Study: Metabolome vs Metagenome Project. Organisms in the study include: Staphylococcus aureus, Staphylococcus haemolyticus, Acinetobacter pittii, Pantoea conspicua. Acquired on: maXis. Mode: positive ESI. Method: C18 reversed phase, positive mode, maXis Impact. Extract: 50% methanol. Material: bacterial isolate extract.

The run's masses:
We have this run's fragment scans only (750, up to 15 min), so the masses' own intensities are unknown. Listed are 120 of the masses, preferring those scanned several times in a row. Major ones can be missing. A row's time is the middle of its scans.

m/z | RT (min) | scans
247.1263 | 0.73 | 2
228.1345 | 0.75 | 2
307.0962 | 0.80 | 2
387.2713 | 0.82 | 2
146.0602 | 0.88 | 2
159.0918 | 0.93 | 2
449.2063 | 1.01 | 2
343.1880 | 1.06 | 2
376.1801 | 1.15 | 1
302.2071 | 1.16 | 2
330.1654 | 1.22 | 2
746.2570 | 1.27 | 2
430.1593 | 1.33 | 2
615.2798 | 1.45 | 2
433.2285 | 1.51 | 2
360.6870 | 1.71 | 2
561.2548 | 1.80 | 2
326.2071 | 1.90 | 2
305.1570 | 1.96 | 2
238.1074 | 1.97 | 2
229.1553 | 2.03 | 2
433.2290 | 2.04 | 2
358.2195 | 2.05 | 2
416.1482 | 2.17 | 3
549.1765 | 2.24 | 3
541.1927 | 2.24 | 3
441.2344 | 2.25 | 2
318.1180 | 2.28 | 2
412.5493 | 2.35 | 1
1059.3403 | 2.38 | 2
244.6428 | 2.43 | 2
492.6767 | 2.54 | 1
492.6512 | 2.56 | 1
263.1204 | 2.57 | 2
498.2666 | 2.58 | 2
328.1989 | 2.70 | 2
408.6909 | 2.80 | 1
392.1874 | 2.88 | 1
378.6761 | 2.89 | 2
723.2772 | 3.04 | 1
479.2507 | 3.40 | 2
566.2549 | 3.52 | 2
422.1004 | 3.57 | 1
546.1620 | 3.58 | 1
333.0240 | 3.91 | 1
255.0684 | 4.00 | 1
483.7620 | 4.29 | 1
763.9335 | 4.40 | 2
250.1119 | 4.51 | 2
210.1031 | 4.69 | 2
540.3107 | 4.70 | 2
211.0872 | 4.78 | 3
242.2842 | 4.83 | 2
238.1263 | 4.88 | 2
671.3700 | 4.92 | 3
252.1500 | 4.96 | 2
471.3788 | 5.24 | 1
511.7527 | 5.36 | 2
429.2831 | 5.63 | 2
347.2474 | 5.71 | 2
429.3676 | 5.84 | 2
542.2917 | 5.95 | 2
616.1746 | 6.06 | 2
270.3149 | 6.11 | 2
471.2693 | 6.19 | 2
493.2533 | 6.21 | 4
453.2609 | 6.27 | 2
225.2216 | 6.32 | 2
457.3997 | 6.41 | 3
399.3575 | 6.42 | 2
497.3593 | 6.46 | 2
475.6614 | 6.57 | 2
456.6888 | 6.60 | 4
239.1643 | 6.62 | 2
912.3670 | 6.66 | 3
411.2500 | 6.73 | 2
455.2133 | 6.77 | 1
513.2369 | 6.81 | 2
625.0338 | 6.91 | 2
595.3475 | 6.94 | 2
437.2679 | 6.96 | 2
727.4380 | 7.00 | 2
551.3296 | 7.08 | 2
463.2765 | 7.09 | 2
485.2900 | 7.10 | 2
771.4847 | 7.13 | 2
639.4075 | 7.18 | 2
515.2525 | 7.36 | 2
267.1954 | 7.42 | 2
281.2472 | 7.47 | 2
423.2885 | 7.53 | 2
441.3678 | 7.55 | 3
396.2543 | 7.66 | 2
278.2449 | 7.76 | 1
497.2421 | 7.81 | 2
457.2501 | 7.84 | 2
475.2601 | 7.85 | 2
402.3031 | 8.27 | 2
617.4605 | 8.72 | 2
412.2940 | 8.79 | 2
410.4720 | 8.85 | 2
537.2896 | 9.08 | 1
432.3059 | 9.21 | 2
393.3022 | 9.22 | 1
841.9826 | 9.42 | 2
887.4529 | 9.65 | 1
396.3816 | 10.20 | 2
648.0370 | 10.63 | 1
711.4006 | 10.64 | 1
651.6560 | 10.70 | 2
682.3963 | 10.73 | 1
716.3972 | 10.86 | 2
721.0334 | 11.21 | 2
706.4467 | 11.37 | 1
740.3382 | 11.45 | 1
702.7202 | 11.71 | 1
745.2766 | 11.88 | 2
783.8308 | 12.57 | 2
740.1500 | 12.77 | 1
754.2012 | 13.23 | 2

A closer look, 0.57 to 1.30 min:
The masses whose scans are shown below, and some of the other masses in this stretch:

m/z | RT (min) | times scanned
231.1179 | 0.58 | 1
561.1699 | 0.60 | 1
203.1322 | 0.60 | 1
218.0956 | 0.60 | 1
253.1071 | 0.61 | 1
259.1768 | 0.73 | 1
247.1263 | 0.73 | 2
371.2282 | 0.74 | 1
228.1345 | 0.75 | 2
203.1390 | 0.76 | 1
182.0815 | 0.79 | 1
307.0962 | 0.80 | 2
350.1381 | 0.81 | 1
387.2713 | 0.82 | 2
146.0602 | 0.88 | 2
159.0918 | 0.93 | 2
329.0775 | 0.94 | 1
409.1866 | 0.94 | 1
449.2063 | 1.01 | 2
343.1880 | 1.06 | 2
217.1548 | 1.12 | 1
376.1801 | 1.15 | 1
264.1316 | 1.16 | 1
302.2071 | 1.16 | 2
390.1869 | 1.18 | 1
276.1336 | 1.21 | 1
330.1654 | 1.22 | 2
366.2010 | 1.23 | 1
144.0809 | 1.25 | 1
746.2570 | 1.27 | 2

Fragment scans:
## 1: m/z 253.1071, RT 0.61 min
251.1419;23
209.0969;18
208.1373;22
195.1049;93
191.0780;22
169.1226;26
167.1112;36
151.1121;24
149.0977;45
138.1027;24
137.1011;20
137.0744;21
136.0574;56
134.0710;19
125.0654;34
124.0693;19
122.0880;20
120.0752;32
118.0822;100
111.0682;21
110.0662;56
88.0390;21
Small ions: 151.1121 C10H15O+, 88.0390 C3H6NO2+.

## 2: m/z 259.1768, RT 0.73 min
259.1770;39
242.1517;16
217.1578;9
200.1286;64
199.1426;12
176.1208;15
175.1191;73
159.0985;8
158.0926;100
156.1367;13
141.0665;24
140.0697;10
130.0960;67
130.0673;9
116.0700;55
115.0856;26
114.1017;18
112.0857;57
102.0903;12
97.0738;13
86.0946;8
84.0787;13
Composition C11H23N4O3+; not identified further. Class: Carboxylic acids and derivatives.
Peak assignments: 259.1770 = C11H23N4O3+ precursor; 200.1286 = C10H18NO3+; 199.1426 = C10H19N2O2+; 175.1191 = C6H15N4O2+; 158.0926 = C6H12N3O2+; 141.0665 = C6H9N2O2+; 140.0697 = C7H10NO2+; 116.0700 = C5H10NO2+; 115.0856 = C5H11N2O+; 114.1017 = C5H12N3+; 102.0903 = C5H12NO+

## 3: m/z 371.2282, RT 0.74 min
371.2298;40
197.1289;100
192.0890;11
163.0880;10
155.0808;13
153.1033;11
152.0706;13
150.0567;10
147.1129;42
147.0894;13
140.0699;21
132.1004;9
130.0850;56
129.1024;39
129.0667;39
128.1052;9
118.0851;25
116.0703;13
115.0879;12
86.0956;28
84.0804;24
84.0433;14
Composition C17H31N4O5+; not identified further. A better scan would help confirm this.
Peak assignments: 371.2298 = C17H31N4O5+ precursor; 197.1289 = C10H17N2O2+; 192.0890 = C10H12N2O2+•; 155.0808 = C7H11N2O2+; 152.0706 = C8H10NO2+; 147.1129 = C6H15N2O2+; 140.0699 = C7H10NO2+; 129.1024 = C6H13N2O+; 129.0667 = C5H9N2O2+; 116.0703 = C5H10NO2+; 86.0956 = C5H12N+; 84.0804 = C5H10N+

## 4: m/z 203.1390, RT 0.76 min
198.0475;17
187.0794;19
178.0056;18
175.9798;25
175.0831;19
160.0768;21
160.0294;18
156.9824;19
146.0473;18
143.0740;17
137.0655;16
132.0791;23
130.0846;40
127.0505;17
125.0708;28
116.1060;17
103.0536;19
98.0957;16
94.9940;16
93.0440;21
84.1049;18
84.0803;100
Ion formula probably C9H19N2O3+. Some main peaks are unassigned, so the spectrum may be mixed.

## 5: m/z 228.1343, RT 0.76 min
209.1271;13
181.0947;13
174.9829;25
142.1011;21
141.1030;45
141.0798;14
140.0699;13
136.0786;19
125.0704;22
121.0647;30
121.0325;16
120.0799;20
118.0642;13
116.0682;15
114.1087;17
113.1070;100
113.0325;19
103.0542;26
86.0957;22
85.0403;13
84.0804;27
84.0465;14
Likely formula C10H17N3O3 ([M+H]+, ion C10H18N3O3+). Class: Carboxylic acids and derivatives. A better scan would help confirm this.
Possible structures for C10H17N3O3 [M+H]+ (probability): 0.12 CC(C)CC1NC(=O)C(CC(N)=O)NC1=O; 0.12 Cordycedipeptide A, CCC(C)C1NC(=O)C(CC(N)=O)NC1=O; 0.76 other
Peak assignments: 141.1030 = C7H13N2O+; 140.0699 = C7H10NO2+; 125.0704 = C6H9N2O+; 121.0647 = C8H9O+; 120.0799 = C8H10N+; 118.0642 = C8H8N+; 113.1070 = C6H13N2+; 103.0542 = C8H7+; 86.0957 = C5H12N+; 85.0403 = C3H5N2O+; 84.0804 = C5H10N+

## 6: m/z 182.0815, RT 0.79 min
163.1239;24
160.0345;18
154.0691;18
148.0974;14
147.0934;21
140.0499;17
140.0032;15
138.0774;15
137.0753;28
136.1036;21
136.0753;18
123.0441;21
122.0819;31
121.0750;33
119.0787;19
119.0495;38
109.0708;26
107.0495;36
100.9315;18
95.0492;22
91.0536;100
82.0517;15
Composition C9H12NO3+; not identified further. Some main peaks are unassigned, so the spectrum may be mixed.

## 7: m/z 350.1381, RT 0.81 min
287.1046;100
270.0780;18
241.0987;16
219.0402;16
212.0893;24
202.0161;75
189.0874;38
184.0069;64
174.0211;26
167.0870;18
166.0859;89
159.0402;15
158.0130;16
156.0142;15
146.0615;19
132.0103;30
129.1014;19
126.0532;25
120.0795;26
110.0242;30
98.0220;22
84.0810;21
Ion formula probably C13H24N3O6S+. A better scan would help confirm this.
Peak assignments: 287.1046 = C12H19N2O4S+; 270.0780 = C12H16NO4S+; 241.0987 = C11H17N2O2S+; 202.0161 = C7H8NO4S+; 189.0874 = C7H13N2O4+; 184.0069 = C7H6NO3S+; 166.0859 = C9H12NO2+; 159.0402 = C5H7N2O4+; 132.0103 = C4H6NO2S+; 129.1014 = C6H13N2O+; 110.0242 = C5H4NO2+; 84.0810 = C5H10N+

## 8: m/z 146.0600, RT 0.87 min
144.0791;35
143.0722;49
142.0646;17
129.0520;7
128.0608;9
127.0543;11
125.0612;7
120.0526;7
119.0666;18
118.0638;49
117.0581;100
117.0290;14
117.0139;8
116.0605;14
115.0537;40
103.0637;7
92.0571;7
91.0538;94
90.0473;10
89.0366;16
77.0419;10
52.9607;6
Composition C9H8NO+; not identified further. A better scan would help confirm this.

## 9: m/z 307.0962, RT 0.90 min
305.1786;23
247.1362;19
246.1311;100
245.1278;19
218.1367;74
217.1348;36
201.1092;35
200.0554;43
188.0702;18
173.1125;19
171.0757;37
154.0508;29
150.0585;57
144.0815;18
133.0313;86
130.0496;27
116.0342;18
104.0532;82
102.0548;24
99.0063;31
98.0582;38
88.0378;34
Ion formula probably C11H19N2O6S+. A better scan would help confirm this.

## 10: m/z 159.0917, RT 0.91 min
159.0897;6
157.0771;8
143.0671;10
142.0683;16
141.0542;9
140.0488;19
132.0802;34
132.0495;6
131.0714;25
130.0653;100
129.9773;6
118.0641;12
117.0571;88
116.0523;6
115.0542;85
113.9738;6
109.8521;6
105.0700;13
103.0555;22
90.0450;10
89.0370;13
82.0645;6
Likely formula C10H10N2 ([M+H]+, ion C10H11N2+).
Possible structures for C10H10N2 [M+H]+ (probability): 0.39 1,2,3,4-tetrahydropyrrolo[2,3-b]indole, c1ccc2c3c([nH]c2c1)NCC3; 0.10 3-(aziridin-2-yl)-1H-indole, c1ccc2c(C3CN3)c[nH]c2c1; 0.06 2-(1H-indol-3-yl)ethanimine, N=CCc1c[nH]c2ccccc12; 0.45 other
Peak assignments: 159.0897 = C10H11N2+ precursor; 132.0802 = C9H10N+; 130.0653 = C9H8N+; 118.0641 = C8H8N+; 117.0571 = C8H7N+•; 115.0542 = C9H7+; 105.0700 = C8H9+; 82.0645 = C5H8N+

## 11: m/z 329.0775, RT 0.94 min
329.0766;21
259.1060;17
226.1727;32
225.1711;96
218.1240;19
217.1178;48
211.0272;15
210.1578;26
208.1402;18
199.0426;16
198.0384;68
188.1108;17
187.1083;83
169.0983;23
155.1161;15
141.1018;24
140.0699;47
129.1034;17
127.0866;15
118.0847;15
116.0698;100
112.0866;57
Small ions: 116.0698 C5H10NO2+, 112.0866 C5H10N3+.

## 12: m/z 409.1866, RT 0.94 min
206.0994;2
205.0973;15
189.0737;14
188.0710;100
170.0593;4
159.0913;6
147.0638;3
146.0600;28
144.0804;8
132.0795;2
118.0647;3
Composition C22H25N4O4+; not identified further. Class: Indoles and derivatives.
Peak assignments: 205.0973 = C11H13N2O2+; 188.0710 = C11H10NO2+; 159.0913 = C10H11N2+; 146.0600 = C9H8NO+; 144.0804 = C10H10N+

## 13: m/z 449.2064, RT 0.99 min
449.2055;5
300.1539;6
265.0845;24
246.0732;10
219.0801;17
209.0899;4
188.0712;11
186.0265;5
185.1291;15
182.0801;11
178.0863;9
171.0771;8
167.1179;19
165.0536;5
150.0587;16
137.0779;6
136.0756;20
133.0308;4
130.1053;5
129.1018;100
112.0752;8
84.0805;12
Likely formula C18H32N4O7S ([M+H]+, ion C18H33N4O7S+).
Peak assignments: 449.2055 = C18H33N4O7S+ precursor; 265.0845 = C9H17N2O5S+; 188.0712 = C11H10NO2+; 185.1291 = C9H17N2O2+; 182.0801 = C9H12NO3+; 178.0863 = C10H12NO2+; 171.0771 = C7H11N2O3+; 167.1179 = C9H15N2O+; 165.0536 = C9H9O3+; 150.0587 = C5H12NO2S+; 136.0756 = C8H10NO+; 133.0308 = C5H9O2S+; 129.1018 = C6H13N2O+; 112.0752 = C6H10NO+; 84.0805 = C5H10N+

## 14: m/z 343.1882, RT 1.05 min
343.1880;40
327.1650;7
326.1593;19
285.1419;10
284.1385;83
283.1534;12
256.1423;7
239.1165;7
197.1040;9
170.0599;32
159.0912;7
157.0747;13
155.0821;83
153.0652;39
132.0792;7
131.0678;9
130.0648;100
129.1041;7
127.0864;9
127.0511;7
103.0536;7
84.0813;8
Tentatively NC(N)=NCCCC1NC(=O)C(Cc2c[nH]c3ccccc23)NC1=O or a related isomer (C17H22N6O2, [M+H]+). Class: Indoles and derivatives.
Peak assignments: 343.1880 = C17H23N6O2+ precursor; 326.1593 = C17H20N5O2+; 284.1385 = C16H18N3O2+; 283.1534 = C16H19N4O+; 197.1040 = C8H13N4O2+; 170.0599 = C11H8NO+; 159.0912 = C10H11N2+; 155.0821 = C7H11N2O2+; 153.0652 = C7H9N2O2+; 130.0648 = C9H8N+; 127.0864 = C6H11N2O+; 103.0536 = C8H7+; 84.0813 = C5H10N+

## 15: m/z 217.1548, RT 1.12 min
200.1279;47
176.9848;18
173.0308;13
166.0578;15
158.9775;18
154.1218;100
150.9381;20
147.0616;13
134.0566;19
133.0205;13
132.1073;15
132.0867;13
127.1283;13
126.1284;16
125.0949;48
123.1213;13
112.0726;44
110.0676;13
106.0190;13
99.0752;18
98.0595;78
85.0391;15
Ion formula probably C10H21N2O3+. Some main peaks are unassigned, so the spectrum may be mixed.

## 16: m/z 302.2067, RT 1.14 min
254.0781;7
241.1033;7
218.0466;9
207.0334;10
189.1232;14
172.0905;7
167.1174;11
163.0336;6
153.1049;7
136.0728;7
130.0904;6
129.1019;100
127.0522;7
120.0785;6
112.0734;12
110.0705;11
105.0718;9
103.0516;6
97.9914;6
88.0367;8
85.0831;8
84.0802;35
Likely formula C14H27N3O4 ([M+H]+, ion C14H28N3O4+). A better scan would help confirm this.
Possible structures for C14H27N3O4 [M+H]+ (probability): 0.14 CC(=O)NC(CC(C)C)C(=O)NC(CCCCN)C(=O)O; 0.86 other
Peak assignments: 189.1232 = C8H17N2O3+; 167.1174 = C9H15N2O+; 129.1019 = C6H13N2O+; 110.0705 = C5H8N3+; 84.0802 = C5H10N+

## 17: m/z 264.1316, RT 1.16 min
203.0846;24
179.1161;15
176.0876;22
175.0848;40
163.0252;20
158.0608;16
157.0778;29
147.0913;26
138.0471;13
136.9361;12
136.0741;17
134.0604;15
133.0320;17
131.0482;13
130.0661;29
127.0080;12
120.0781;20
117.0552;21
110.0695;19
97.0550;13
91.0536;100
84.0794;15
Small ions: 117.0552 C5H9O3+, 91.0536 C7H7+.

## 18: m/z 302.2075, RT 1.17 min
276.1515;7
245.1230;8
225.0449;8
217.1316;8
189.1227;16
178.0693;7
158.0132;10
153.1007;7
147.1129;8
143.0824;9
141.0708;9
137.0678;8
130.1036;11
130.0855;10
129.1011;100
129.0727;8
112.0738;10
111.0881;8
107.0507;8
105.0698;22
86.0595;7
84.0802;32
Likely formula C14H27N3O4 ([M+H]+, ion C14H28N3O4+). A better scan would help confirm this.
Possible structures for C14H27N3O4 [M+H]+ (probability): 0.14 CC(=O)NC(CC(C)C)C(=O)NC(CCCCN)C(=O)O; 0.86 other
Peak assignments: 189.1227 = C8H17N2O3+; 147.1129 = C6H15N2O2+; 130.0855 = C6H12NO2+; 129.1011 = C6H13N2O+; 105.0698 = C8H9+; 86.0595 = C4H8NO+; 84.0802 = C5H10N+

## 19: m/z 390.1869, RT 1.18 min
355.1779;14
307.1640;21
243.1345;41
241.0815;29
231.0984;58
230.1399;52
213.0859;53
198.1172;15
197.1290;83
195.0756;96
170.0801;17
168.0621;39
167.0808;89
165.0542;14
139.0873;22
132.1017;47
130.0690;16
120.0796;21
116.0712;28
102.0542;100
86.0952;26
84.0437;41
Ion formula probably C16H28N3O8+.
Possible structures for C16H27N3O8 [M+H]+ (probability): 0.21 Glu-Glu-Leu, CC(C)CC(NC(=O)C(CCC(=O)O)NC(=O)C(N)CCC(=O)O)C(=O)O; 0.15 Glu-Glu-Ile, CCC(C)C(NC(=O)C(CCC(=O)O)NC(=O)C(N)CCC(=O)O)C(=O)O; 0.64 other
Peak assignments: 243.1345 = C11H19N2O4+; 241.0815 = C10H13N2O5+; 231.0984 = C9H15N2O5+; 230.1399 = C14H18N2O+•; 213.0859 = C9H13N2O4+; 197.1290 = C10H17N2O2+; 195.0756 = C9H11N2O3+; 170.0801 = C8H12NO3+; 168.0621 = C3H10N3O5+; 167.0808 = C8H11N2O2+; 165.0542 = C9H9O3+; 139.0873 = C7H11N2O+; 132.1017 = C6H14NO2+; 116.0712 = C5H10NO2+; 102.0542 = C4H8NO2+; 84.0437 = C4H6NO+

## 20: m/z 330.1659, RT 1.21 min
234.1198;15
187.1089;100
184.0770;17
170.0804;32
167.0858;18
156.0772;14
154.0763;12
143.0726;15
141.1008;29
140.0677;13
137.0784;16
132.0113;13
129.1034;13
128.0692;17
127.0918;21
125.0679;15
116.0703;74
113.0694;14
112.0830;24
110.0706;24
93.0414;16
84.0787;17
Ion formula probably C14H24N3O6+. A better scan would help confirm this.

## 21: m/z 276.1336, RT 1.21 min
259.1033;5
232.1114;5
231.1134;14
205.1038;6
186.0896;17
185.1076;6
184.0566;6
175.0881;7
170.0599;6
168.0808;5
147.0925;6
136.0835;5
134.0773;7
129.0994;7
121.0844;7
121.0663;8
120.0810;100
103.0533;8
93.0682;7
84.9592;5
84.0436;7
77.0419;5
Ion formula probably C14H18N3O3+.
Peak assignments: 231.1134 = C13H15N2O2+; 185.1076 = C12H13N2+; 170.0599 = C11H8NO+; 168.0808 = C12H10N+; 120.0810 = C8H10N+; 103.0533 = C8H7+; 84.0436 = C4H6NO+

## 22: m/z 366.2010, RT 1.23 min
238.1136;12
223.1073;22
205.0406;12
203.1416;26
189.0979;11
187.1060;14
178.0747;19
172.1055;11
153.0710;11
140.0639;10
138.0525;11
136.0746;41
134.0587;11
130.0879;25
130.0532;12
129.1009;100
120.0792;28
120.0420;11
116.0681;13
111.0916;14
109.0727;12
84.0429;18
Ion formula probably C18H28N3O5+. This spectrum alone may not be enough to confirm it.

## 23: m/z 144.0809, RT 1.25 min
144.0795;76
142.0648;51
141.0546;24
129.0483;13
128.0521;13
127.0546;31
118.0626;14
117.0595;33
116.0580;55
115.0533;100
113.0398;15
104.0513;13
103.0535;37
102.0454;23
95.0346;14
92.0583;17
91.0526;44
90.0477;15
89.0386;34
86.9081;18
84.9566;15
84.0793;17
Composition C10H10N+; not identified further. A better scan would help confirm this.

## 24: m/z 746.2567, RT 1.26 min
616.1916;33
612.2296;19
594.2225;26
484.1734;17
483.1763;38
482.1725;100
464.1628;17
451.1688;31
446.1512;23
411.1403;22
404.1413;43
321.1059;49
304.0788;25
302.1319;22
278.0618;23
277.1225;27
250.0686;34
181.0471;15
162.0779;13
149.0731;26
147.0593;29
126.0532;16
No confident match or formula.

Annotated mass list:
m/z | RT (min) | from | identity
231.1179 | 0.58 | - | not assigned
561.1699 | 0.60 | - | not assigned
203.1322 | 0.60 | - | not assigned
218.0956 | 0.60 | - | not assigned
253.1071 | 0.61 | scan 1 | not assigned
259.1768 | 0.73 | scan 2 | C11H23N4O3+
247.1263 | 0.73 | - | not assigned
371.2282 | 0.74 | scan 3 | probably C17H31N4O5+
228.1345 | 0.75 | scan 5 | probably C10H17N3O3 [M+H]+
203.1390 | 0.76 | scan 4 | tentatively C9H19N2O3+ (the spectrum may be mixed)
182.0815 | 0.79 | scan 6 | probably C9H12NO3+ (the spectrum may be mixed)
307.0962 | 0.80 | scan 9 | tentatively C11H19N2O6S+
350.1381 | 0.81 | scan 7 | tentatively C13H24N3O6S+
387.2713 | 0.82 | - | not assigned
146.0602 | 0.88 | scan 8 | probably C9H8NO+
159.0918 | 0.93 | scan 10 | probably C10H10N2 [M+H]+
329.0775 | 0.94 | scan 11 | not assigned
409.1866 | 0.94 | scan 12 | C22H25N4O4+
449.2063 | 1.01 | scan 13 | probably C18H32N4O7S [M+H]+
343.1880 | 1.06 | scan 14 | tentatively NC(N)=NCCCC1NC(=O)C(Cc2c[nH]c3ccccc23)NC1=O or an isomer, C17H22N6O2 [M+H]+
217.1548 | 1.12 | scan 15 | tentatively C10H21N2O3+ (the spectrum may be mixed)
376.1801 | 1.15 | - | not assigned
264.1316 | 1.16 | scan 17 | not assigned
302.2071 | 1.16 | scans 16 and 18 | probably C14H27N3O4 [M+H]+
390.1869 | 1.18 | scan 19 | tentatively C16H28N3O8+
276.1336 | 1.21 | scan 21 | tentatively C14H18N3O3+
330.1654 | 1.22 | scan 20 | tentatively C14H24N3O6+
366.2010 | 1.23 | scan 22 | tentatively C18H28N3O5+
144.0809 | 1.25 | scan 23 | probably C10H10N+
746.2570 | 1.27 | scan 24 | not assigned